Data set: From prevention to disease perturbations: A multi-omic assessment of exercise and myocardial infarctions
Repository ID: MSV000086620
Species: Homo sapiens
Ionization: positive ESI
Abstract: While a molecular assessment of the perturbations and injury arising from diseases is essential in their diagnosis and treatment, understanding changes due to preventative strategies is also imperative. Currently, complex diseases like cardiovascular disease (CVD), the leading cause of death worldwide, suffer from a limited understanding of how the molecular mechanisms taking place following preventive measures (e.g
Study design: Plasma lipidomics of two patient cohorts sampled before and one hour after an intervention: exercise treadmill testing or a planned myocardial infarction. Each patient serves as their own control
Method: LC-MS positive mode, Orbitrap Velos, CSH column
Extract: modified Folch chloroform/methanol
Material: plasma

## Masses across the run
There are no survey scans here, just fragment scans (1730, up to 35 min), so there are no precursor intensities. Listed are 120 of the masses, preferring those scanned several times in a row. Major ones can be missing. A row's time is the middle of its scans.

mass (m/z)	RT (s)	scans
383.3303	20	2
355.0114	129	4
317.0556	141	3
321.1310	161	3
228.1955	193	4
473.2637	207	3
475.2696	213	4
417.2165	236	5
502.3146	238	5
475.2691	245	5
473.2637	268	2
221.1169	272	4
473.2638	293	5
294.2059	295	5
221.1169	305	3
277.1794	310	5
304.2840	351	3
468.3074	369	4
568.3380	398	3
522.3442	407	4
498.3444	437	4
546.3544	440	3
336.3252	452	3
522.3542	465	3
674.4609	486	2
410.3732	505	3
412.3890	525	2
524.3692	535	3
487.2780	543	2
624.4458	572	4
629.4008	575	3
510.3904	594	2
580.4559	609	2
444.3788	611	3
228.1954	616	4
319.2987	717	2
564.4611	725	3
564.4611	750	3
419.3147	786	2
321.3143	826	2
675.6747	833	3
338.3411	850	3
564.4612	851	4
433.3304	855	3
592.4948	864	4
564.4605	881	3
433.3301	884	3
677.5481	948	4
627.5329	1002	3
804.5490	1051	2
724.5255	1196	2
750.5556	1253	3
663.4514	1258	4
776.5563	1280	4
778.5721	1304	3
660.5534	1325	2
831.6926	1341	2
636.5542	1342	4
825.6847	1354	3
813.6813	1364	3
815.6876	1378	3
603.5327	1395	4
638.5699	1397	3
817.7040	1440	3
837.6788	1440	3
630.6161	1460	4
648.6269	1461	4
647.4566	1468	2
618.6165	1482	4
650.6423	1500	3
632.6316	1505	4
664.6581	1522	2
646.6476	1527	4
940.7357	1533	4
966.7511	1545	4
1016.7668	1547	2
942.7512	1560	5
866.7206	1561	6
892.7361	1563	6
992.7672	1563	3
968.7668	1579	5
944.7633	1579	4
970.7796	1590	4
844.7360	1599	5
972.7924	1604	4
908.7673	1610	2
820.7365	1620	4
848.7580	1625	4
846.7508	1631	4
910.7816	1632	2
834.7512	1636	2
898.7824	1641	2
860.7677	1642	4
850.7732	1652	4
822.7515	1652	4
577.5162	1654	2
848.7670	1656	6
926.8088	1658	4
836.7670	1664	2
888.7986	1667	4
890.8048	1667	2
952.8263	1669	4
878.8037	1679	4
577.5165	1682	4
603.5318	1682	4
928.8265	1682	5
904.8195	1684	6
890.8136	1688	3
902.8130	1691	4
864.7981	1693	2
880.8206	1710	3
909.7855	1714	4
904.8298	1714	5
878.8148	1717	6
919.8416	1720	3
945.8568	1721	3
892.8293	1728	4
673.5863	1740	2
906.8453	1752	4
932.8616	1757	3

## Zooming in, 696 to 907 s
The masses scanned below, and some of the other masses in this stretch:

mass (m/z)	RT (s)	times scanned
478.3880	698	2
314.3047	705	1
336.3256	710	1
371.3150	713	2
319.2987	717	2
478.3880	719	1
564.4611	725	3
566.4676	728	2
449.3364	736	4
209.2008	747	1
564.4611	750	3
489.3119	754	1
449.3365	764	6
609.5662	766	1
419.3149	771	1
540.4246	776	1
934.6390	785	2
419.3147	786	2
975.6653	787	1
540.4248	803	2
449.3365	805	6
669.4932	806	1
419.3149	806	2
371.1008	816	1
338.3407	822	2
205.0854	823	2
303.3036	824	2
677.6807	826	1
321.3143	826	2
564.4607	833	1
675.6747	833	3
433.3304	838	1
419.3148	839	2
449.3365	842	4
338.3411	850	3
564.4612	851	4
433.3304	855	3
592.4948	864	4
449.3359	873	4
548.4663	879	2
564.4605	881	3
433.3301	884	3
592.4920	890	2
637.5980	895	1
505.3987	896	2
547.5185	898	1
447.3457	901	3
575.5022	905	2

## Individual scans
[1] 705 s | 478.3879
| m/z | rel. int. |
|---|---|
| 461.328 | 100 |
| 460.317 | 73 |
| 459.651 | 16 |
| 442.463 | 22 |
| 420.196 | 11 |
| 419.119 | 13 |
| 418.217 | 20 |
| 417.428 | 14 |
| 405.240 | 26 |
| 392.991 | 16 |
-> Ion formula C29H52NO4+; adduct and structure open. A better scan would help confirm this. Some main peaks are unassigned, so the spectrum may be mixed.

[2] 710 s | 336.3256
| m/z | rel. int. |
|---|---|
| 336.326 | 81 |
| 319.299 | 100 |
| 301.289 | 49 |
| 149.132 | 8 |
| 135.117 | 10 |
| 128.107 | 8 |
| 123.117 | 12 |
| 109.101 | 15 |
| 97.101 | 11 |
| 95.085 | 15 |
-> Ion formula C22H42NO+; adduct and structure open.
Peak assignments: 336.326: precursor; 319.299: C22H39O+ loss of NH3; 301.289: C22H37+ loss of H2O + NH3; 149.132: C11H17+; 135.117: C10H15+; 128.107: C7H14NO+; 123.117: C9H15+; 109.101: C8H13+; 97.101: C7H13+; 95.085: C7H11+

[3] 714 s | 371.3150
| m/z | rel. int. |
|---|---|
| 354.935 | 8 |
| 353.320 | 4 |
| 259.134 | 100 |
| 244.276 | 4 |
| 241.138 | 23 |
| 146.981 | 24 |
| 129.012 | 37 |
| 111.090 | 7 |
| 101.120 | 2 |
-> Ion formula C22H43O4+; adduct and structure open. A better scan would help confirm this. Some main peaks are unassigned, so the spectrum may be mixed.

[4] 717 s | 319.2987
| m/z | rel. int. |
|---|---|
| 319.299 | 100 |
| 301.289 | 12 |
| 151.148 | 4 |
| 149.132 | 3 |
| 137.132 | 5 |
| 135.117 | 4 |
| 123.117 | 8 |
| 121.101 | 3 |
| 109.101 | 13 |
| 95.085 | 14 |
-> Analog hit: FA 18:2 | [M+H-H2O]+ | delta +56.0626 | +C4H8. That gives C22H39O+. Reads as C4H8 more (longer chain). The scaffold is a hypothesis.
Peak assignments: 319.299: precursor; 301.289: C22H37+ loss of H2O; 151.148: C11H19+; 149.132: C11H17+; 137.132: C10H17+; 135.117: C10H15+; 123.117: C9H15+; 121.101: C9H13+; 109.101: C8H13+; 95.085: C7H11+

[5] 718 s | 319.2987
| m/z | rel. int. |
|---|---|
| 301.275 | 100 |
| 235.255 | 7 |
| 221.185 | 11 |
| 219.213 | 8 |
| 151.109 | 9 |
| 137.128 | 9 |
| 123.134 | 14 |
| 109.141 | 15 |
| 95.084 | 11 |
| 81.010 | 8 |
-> Ion formula C22H39O+; adduct and structure open. A better scan would help confirm this. Some main peaks are unassigned, so the spectrum may be mixed.

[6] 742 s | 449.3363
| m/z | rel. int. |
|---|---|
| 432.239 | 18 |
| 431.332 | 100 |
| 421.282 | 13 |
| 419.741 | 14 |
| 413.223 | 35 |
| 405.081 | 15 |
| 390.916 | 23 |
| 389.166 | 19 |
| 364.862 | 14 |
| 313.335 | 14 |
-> Tentative composition C26H45N2O4+.

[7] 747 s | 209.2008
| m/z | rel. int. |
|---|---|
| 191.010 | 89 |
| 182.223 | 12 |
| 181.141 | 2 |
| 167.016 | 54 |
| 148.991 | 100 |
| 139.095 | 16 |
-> Likely siloxane background ion. A better scan would help confirm this.

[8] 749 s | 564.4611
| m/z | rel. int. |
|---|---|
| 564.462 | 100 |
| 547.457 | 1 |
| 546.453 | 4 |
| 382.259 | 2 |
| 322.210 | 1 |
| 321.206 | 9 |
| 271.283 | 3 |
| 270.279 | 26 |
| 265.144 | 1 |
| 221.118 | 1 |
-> Level 4: C34H61NO5 | [M+H]+.
Peak assignments: 564.462: precursor; 546.453: C34H60NO4+ loss of H2O; 382.259: C21H36NO5+; 321.206: C19H29O4+; 270.279: C17H36NO+

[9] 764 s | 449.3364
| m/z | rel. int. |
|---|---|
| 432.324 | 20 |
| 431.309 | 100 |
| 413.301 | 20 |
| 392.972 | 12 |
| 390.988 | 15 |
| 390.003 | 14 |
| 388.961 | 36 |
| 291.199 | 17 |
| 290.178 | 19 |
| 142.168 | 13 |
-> Tentative composition C26H45N2O4+. A better scan would help confirm this. Some main peaks are unassigned, so the spectrum may be mixed.

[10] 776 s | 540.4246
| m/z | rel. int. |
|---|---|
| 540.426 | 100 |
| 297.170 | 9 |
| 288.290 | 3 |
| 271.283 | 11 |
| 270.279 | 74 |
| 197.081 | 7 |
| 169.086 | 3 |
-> Tentative composition C31H58NO6+. A better scan would help confirm this.
Peak assignments: 540.426: precursor; 297.170: C16H25O5+; 270.279: C17H36NO+; 197.081: C10H13O4+; 169.086: C9H13O3+

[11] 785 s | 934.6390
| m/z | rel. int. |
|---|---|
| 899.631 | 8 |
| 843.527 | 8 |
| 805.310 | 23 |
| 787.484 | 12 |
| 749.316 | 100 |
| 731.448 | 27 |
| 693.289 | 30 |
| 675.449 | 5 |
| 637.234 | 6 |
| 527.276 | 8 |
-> Tentative composition C56H88NO10+. A better scan would help confirm this. Some main peaks are unassigned, so the spectrum may be mixed.

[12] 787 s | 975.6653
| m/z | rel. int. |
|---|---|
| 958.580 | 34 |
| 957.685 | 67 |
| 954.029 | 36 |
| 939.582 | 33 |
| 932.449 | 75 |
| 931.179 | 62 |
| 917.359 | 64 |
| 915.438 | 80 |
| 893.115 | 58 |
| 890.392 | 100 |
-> Tentative composition C58H91N2O10+. Another ion of the same compound would help confirm this. Some main peaks are unassigned, so the spectrum may be mixed.

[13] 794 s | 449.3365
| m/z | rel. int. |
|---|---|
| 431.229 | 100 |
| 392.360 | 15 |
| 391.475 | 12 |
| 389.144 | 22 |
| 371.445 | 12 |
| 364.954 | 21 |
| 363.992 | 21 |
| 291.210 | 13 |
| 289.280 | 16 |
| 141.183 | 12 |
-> Tentative composition C26H45N2O4+. A better scan would help confirm this. Some main peaks are unassigned, so the spectrum may be mixed.

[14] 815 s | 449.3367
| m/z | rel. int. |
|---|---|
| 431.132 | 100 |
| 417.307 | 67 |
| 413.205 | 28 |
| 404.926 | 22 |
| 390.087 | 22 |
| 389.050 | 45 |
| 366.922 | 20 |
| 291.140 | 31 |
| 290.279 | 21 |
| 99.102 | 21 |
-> Tentative composition C26H45N2O4+. A better scan would help confirm this. Some main peaks are unassigned, so the spectrum may be mixed.

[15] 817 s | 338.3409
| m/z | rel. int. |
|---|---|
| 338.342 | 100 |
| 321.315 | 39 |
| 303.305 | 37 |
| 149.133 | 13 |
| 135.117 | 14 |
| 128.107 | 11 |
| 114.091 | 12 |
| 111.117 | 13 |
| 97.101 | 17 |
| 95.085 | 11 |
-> Lipid FA 22:1 amide (C22H43NO, [M+H]+), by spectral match. The chain is known only by its carbons and double bonds.
Peak assignments: 338.342: precursor; 321.315: C22H41O+ loss of NH3; 303.305: C22H39+ loss of H2O + NH3; 149.133: C11H17+; 135.117: C10H15+; 128.107: C7H14NO+; 114.091: C6H12NO+; 111.117: C8H15+; 97.101: C7H13+

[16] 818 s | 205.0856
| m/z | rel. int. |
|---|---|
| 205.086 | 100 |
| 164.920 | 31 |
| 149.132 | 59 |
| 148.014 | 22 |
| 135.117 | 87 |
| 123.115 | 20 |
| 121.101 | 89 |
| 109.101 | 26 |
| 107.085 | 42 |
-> Ion formula C12H13O3+; adduct and structure open. A better scan would help confirm this.

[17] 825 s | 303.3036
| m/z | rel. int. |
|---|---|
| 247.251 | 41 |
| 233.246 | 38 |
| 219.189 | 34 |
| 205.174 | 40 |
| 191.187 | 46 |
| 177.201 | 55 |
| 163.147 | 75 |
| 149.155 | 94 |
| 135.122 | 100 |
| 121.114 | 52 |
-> Ion formula C22H39+; adduct and structure open. A better scan would help confirm this. Some main peaks are unassigned, so the spectrum may be mixed.

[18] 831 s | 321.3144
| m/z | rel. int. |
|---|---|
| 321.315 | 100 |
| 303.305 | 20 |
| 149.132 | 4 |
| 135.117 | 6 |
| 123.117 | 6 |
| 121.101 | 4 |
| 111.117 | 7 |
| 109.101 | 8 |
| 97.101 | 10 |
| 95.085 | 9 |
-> This mass peaks at the same time as that of scan 15, and together they fit one molecule, C22H43NO, as [M+H]+ there and [M+H-NH3]+ here. So this ion is probably C22H41O+.
Peak assignments: 321.315: precursor; 303.305: C22H39+ loss of H2O; 149.132: C11H17+; 135.117: C10H15+; 123.117: C9H15+; 121.101: C9H13+; 111.117: C8H15+; 109.101: C8H13+; 97.101: C7H13+; 95.085: C7H11+

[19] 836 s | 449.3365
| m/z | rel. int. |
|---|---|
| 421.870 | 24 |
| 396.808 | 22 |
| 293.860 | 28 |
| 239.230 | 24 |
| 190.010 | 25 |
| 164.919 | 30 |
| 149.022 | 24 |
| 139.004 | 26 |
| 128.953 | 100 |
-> Tentative composition C26H45N2O4+. A better scan would help confirm this.

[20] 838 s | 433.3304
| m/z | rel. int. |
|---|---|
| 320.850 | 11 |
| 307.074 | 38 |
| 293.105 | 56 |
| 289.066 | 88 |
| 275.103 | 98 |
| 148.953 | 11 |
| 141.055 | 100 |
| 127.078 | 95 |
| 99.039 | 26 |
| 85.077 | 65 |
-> Tentative composition C27H45O4+. Some main peaks are unassigned, so the spectrum may be mixed.

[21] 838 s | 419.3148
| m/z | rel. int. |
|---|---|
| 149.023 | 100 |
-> Ion C26H43O4+, likely [M+H]+ of C26H42O4; structure open.
Peak assignments: 149.023: C8H5O3+

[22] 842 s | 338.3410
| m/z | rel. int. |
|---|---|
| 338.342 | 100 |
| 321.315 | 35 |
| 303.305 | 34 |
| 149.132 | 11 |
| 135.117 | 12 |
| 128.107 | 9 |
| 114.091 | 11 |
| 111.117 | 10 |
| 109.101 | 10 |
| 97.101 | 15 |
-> [M+H]+ of FA 22:1 amide, C22H43NO; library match, given at the level the spectrum supports. Double-bond position and branching are not determined.
Peak assignments: 338.342: precursor; 321.315: C22H41O+ loss of NH3; 303.305: C22H39+ loss of H2O + NH3; 149.132: C11H17+; 135.117: C10H15+; 128.107: C7H14NO+; 114.091: C6H12NO+; 111.117: C8H15+; 109.101: C8H13+; 97.101: C7H13+

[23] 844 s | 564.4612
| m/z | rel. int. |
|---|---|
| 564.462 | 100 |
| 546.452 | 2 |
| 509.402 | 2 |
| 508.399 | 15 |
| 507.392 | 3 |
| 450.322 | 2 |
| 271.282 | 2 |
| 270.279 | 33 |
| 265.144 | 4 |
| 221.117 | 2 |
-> Level 4: C34H61NO5 | [M+H]+.
Peak assignments: 564.462: precursor; 546.452: C34H60NO4+ loss of H2O; 508.399: C30H54NO5+ loss of C4H8; 450.322: C26H44NO5+; 270.279: C17H36NO+; 265.144: C15H21O4+; 221.117: C13H17O3+

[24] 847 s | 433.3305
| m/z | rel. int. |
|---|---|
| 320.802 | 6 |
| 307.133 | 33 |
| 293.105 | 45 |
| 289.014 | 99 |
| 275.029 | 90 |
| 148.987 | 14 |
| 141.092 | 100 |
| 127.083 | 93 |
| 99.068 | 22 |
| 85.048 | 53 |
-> Tentative composition C27H45O4+. A better scan would help confirm this. Some main peaks are unassigned, so the spectrum may be mixed.

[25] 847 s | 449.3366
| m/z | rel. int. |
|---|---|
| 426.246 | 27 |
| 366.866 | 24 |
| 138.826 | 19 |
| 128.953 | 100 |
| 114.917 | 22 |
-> Tentative composition C26H45N2O4+. A better scan would help confirm this.

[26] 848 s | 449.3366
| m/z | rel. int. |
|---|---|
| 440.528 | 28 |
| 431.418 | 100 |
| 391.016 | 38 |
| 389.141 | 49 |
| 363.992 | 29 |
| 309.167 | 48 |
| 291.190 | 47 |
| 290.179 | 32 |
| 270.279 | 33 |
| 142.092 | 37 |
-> Tentative composition C26H45N2O4+. A better scan would help confirm this. Some main peaks are unassigned, so the spectrum may be mixed.

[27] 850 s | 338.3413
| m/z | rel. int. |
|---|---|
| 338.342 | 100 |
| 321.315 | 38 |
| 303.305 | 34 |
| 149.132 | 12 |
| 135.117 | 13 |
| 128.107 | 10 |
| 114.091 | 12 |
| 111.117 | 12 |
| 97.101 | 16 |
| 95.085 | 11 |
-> [M+H]+ of FA 22:1 amide, C22H43NO; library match, given at the level the spectrum supports. Double-bond position and branching are not determined. Class: fatty acid amide.
Peak assignments: 338.342: precursor; 321.315: C22H41O+ loss of NH3; 303.305: C22H39+ loss of H2O + NH3; 149.132: C11H17+; 135.117: C10H15+; 128.107: C7H14NO+; 114.091: C6H12NO+; 111.117: C8H15+; 97.101: C7H13+

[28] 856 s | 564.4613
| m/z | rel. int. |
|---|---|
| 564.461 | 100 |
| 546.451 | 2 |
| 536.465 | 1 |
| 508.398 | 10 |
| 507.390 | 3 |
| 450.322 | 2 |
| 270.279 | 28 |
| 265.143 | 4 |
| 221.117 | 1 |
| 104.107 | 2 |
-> Ion C34H62NO5+; neutral C34H61NO5, RDBE 5; structure open.
Peak assignments: 564.461: precursor; 546.451: C34H60NO4+ loss of H2O; 536.465: C33H62NO4+ loss of CO; 508.398: C30H54NO5+ loss of C4H8; 450.322: C26H44NO5+; 270.279: C17H36NO+; 265.143: C15H21O4+; 221.117: C13H17O3+; 104.107: C5H14NO+

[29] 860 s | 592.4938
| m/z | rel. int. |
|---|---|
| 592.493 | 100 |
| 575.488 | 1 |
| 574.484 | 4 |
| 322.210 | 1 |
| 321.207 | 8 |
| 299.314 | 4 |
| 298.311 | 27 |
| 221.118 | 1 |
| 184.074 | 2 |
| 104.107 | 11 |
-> Precursor loses H2O to 574.484. Formula candidates: C36H66NO5+, score 0.74. If right, neutral C36H65NO5, [M+H]+. If C36H66NO5+: peaks explained: 574.484 C36H64NO4+, 321.207 C19H29O4+, 298.311 C19H40NO+, 104.107 C5H14NO+.

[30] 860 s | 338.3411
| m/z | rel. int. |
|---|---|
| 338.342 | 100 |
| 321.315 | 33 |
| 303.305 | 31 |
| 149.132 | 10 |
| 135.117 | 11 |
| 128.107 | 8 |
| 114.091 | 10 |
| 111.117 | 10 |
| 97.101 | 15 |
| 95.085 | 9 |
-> FA 22:1 amide, C22H43NO, [M+H]+ (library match). Double-bond position and branching are not determined.
Peak assignments: 338.342: precursor; 321.315: C22H41O+ loss of NH3; 303.305: C22H39+ loss of H2O + NH3; 149.132: C11H17+; 135.117: C10H15+; 128.107: C7H14NO+; 114.091: C6H12NO+; 111.117: C8H15+; 97.101: C7H13+

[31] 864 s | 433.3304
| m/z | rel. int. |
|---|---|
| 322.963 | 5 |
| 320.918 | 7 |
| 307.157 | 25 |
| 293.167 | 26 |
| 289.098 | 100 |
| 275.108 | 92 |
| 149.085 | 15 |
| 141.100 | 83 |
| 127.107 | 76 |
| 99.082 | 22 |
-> Tentative composition C27H45O4+. A better scan would help confirm this. Some main peaks are unassigned, so the spectrum may be mixed.

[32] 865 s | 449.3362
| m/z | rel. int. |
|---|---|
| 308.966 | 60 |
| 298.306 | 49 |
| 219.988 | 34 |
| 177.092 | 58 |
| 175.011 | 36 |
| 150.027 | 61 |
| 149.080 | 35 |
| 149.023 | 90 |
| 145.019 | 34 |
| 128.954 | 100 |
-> Tentative composition C26H45N2O4+. A better scan would help confirm this.

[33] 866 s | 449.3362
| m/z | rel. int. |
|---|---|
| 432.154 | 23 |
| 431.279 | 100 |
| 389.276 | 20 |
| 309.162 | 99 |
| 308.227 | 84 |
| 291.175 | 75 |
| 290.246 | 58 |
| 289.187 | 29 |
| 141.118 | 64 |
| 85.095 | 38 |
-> Tentative composition C26H45N2O4+. A better scan would help confirm this. Some main peaks are unassigned, so the spectrum may be mixed.

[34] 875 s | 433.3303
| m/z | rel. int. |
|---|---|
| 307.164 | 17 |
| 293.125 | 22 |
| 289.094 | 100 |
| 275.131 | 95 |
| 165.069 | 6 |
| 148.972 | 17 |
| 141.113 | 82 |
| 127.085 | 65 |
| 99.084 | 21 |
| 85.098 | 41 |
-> Tentative composition C27H45O4+. A better scan would help confirm this. Some main peaks are unassigned, so the spectrum may be mixed.

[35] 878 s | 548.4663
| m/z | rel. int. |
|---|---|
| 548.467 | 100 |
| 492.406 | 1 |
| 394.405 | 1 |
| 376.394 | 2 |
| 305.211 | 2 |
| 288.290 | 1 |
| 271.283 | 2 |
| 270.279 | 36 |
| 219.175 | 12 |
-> Formula only (level 4): ion C34H62NO4+; adduct uncertain.
Peak assignments: 548.467: precursor; 376.394: C26H50N+; 305.211: C19H29O3+; 270.279: C17H36NO+; 219.175: C15H23O+

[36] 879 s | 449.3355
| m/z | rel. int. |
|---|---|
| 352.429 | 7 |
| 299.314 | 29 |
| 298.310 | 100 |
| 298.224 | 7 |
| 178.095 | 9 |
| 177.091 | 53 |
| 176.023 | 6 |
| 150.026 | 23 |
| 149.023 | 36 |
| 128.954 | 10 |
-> Tentative composition C26H45N2O4+. A better scan would help confirm this.
Peak assignments: 298.310: C19H40NO+; 177.091: C11H13O2+; 149.023: C8H5O3+

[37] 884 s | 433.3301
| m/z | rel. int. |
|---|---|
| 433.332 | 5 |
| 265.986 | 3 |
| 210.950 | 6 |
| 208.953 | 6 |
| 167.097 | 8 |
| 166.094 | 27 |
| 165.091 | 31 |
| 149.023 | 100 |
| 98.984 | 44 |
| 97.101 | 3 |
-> Tentative composition C27H45O4+.
Peak assignments: 433.332: precursor; 165.091: C10H13O2+; 149.023: C8H5O3+
Candidates for C27H44O4 [M+H]+, with the chance of each: 2-O-decyl 1-O-nonyl benzene-1,2-dicarboxylate, CCCCCCCCCCOC(=O)c1ccccc1C(=O)OCCCCCCCCC, p=16%; none of these, p=84%

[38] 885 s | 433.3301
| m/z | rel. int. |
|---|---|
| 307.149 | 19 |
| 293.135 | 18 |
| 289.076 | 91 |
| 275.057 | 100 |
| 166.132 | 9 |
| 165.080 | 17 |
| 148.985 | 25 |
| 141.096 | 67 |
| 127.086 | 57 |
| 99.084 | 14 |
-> Tentative composition C27H45O4+. A better scan would help confirm this. Some main peaks are unassigned, so the spectrum may be mixed.

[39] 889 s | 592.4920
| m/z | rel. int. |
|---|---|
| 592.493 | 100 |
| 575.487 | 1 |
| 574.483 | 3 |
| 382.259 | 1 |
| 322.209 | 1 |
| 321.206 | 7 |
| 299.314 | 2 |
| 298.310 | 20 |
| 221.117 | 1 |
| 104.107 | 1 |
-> Formula only (level 4): C36H65NO5, [M+H]+.
Peak assignments: 592.493: precursor; 574.483: C36H64NO4+ loss of H2O; 382.259: C21H36NO5+; 321.206: C19H29O4+; 298.310: C19H40NO+; 104.107: C5H14NO+

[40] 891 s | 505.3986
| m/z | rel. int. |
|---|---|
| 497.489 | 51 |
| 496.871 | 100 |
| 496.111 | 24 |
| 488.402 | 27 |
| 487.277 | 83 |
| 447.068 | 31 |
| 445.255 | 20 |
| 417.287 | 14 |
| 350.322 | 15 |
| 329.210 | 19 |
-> Tentative composition C30H53N2O4+. A better scan would help confirm this. Some main peaks are unassigned, so the spectrum may be mixed.

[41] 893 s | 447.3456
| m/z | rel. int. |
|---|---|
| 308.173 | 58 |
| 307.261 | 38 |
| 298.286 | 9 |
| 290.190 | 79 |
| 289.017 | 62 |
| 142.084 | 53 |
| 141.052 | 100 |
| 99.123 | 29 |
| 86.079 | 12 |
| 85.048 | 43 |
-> Tentative composition C28H47O4+. A better scan would help confirm this. Some main peaks are unassigned, so the spectrum may be mixed.

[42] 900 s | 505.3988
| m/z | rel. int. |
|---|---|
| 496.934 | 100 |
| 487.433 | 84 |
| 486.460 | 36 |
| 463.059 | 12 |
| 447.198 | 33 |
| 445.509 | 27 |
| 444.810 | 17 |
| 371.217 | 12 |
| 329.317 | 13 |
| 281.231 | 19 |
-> Tentative composition C30H53N2O4+. A better scan would help confirm this. Some main peaks are unassigned, so the spectrum may be mixed.

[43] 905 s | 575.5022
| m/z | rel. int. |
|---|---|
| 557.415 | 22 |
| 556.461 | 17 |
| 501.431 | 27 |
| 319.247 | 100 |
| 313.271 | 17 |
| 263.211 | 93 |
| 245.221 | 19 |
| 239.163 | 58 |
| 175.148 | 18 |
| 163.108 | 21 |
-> Tentative composition C37H67O4+. A better scan would help confirm this.

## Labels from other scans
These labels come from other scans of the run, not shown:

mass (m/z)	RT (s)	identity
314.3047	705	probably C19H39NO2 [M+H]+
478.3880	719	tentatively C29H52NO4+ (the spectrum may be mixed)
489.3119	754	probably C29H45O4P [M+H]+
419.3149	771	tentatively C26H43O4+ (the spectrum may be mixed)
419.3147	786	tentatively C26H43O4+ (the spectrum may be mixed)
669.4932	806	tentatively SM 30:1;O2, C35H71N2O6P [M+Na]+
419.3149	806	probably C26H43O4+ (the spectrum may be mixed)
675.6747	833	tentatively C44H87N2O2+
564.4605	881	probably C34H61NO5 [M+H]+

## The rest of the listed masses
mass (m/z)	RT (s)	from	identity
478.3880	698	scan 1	probably C29H52NO4+ (the spectrum may be mixed)
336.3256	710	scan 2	C22H42NO+
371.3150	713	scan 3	probably C22H43O4+ (the spectrum may be mixed)
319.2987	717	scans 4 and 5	C22H39O+
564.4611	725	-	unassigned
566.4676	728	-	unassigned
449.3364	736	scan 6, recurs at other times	tentatively C26H45N2O4+ (perhaps background, or a peak's tail)
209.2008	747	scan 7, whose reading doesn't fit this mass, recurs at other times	unassigned (perhaps background, or a peak's tail)
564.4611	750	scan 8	probably C34H61NO5 [M+H]+
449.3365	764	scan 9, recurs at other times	tentatively C26H45N2O4+ (the spectrum may be mixed) (perhaps background, or a peak's tail)
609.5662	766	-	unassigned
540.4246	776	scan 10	tentatively C31H58NO6+
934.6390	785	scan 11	tentatively C56H88NO10+ (the spectrum may be mixed)
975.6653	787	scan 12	tentatively C58H91N2O10+ (the spectrum may be mixed)
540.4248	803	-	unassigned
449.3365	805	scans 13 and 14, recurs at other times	tentatively C26H45N2O4+ (the spectrum may be mixed) (perhaps background, or a peak's tail)
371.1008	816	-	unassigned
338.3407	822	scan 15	putatively FA 22:1 amide, C22H43NO [M+H]+, usually a lab contaminant
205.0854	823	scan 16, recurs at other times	probably C12H13O3+ (perhaps background, or a peak's tail)
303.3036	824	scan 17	probably C22H39+ (the spectrum may be mixed)
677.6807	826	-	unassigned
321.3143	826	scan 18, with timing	probably [M+H-NH3]+ of the molecule that gives 338.3407 (putatively FA 22:1 amide), usually a lab contaminant
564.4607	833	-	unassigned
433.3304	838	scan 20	tentatively C27H45O4+ (the spectrum may be mixed)
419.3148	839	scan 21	probably C26H42O4 [M+H]+
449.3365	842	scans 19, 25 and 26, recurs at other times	tentatively C26H45N2O4+ (perhaps background, or a peak's tail)
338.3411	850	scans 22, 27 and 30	putatively FA 22:1 amide, C22H43NO [M+H]+, usually a lab contaminant
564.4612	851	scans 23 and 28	probably C34H61NO5 [M+H]+
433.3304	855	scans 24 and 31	tentatively C27H45O4+ (the spectrum may be mixed)
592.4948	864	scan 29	unassigned
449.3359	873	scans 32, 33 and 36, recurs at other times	tentatively C26H45N2O4+ (perhaps background, or a peak's tail)
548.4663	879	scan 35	C34H62NO4+
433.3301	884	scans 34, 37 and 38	tentatively C27H45O4+ (the spectrum may be mixed)
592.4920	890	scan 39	probably C36H65NO5 [M+H]+
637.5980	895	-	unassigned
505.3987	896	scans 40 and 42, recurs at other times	tentatively C30H53N2O4+ (the spectrum may be mixed) (perhaps background, or a peak's tail)
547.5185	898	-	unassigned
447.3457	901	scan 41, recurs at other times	tentatively C28H47O4+ (the spectrum may be mixed) (perhaps background, or a peak's tail)
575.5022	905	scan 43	tentatively C37H67O4+

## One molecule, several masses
- At 822 s, 2 masses probably come from one molecule, putatively FA 22:1 amide (C22H43NO), usually a lab contaminant: 338.3407 [M+H]+ and 321.3143 [M+H-NH3]+.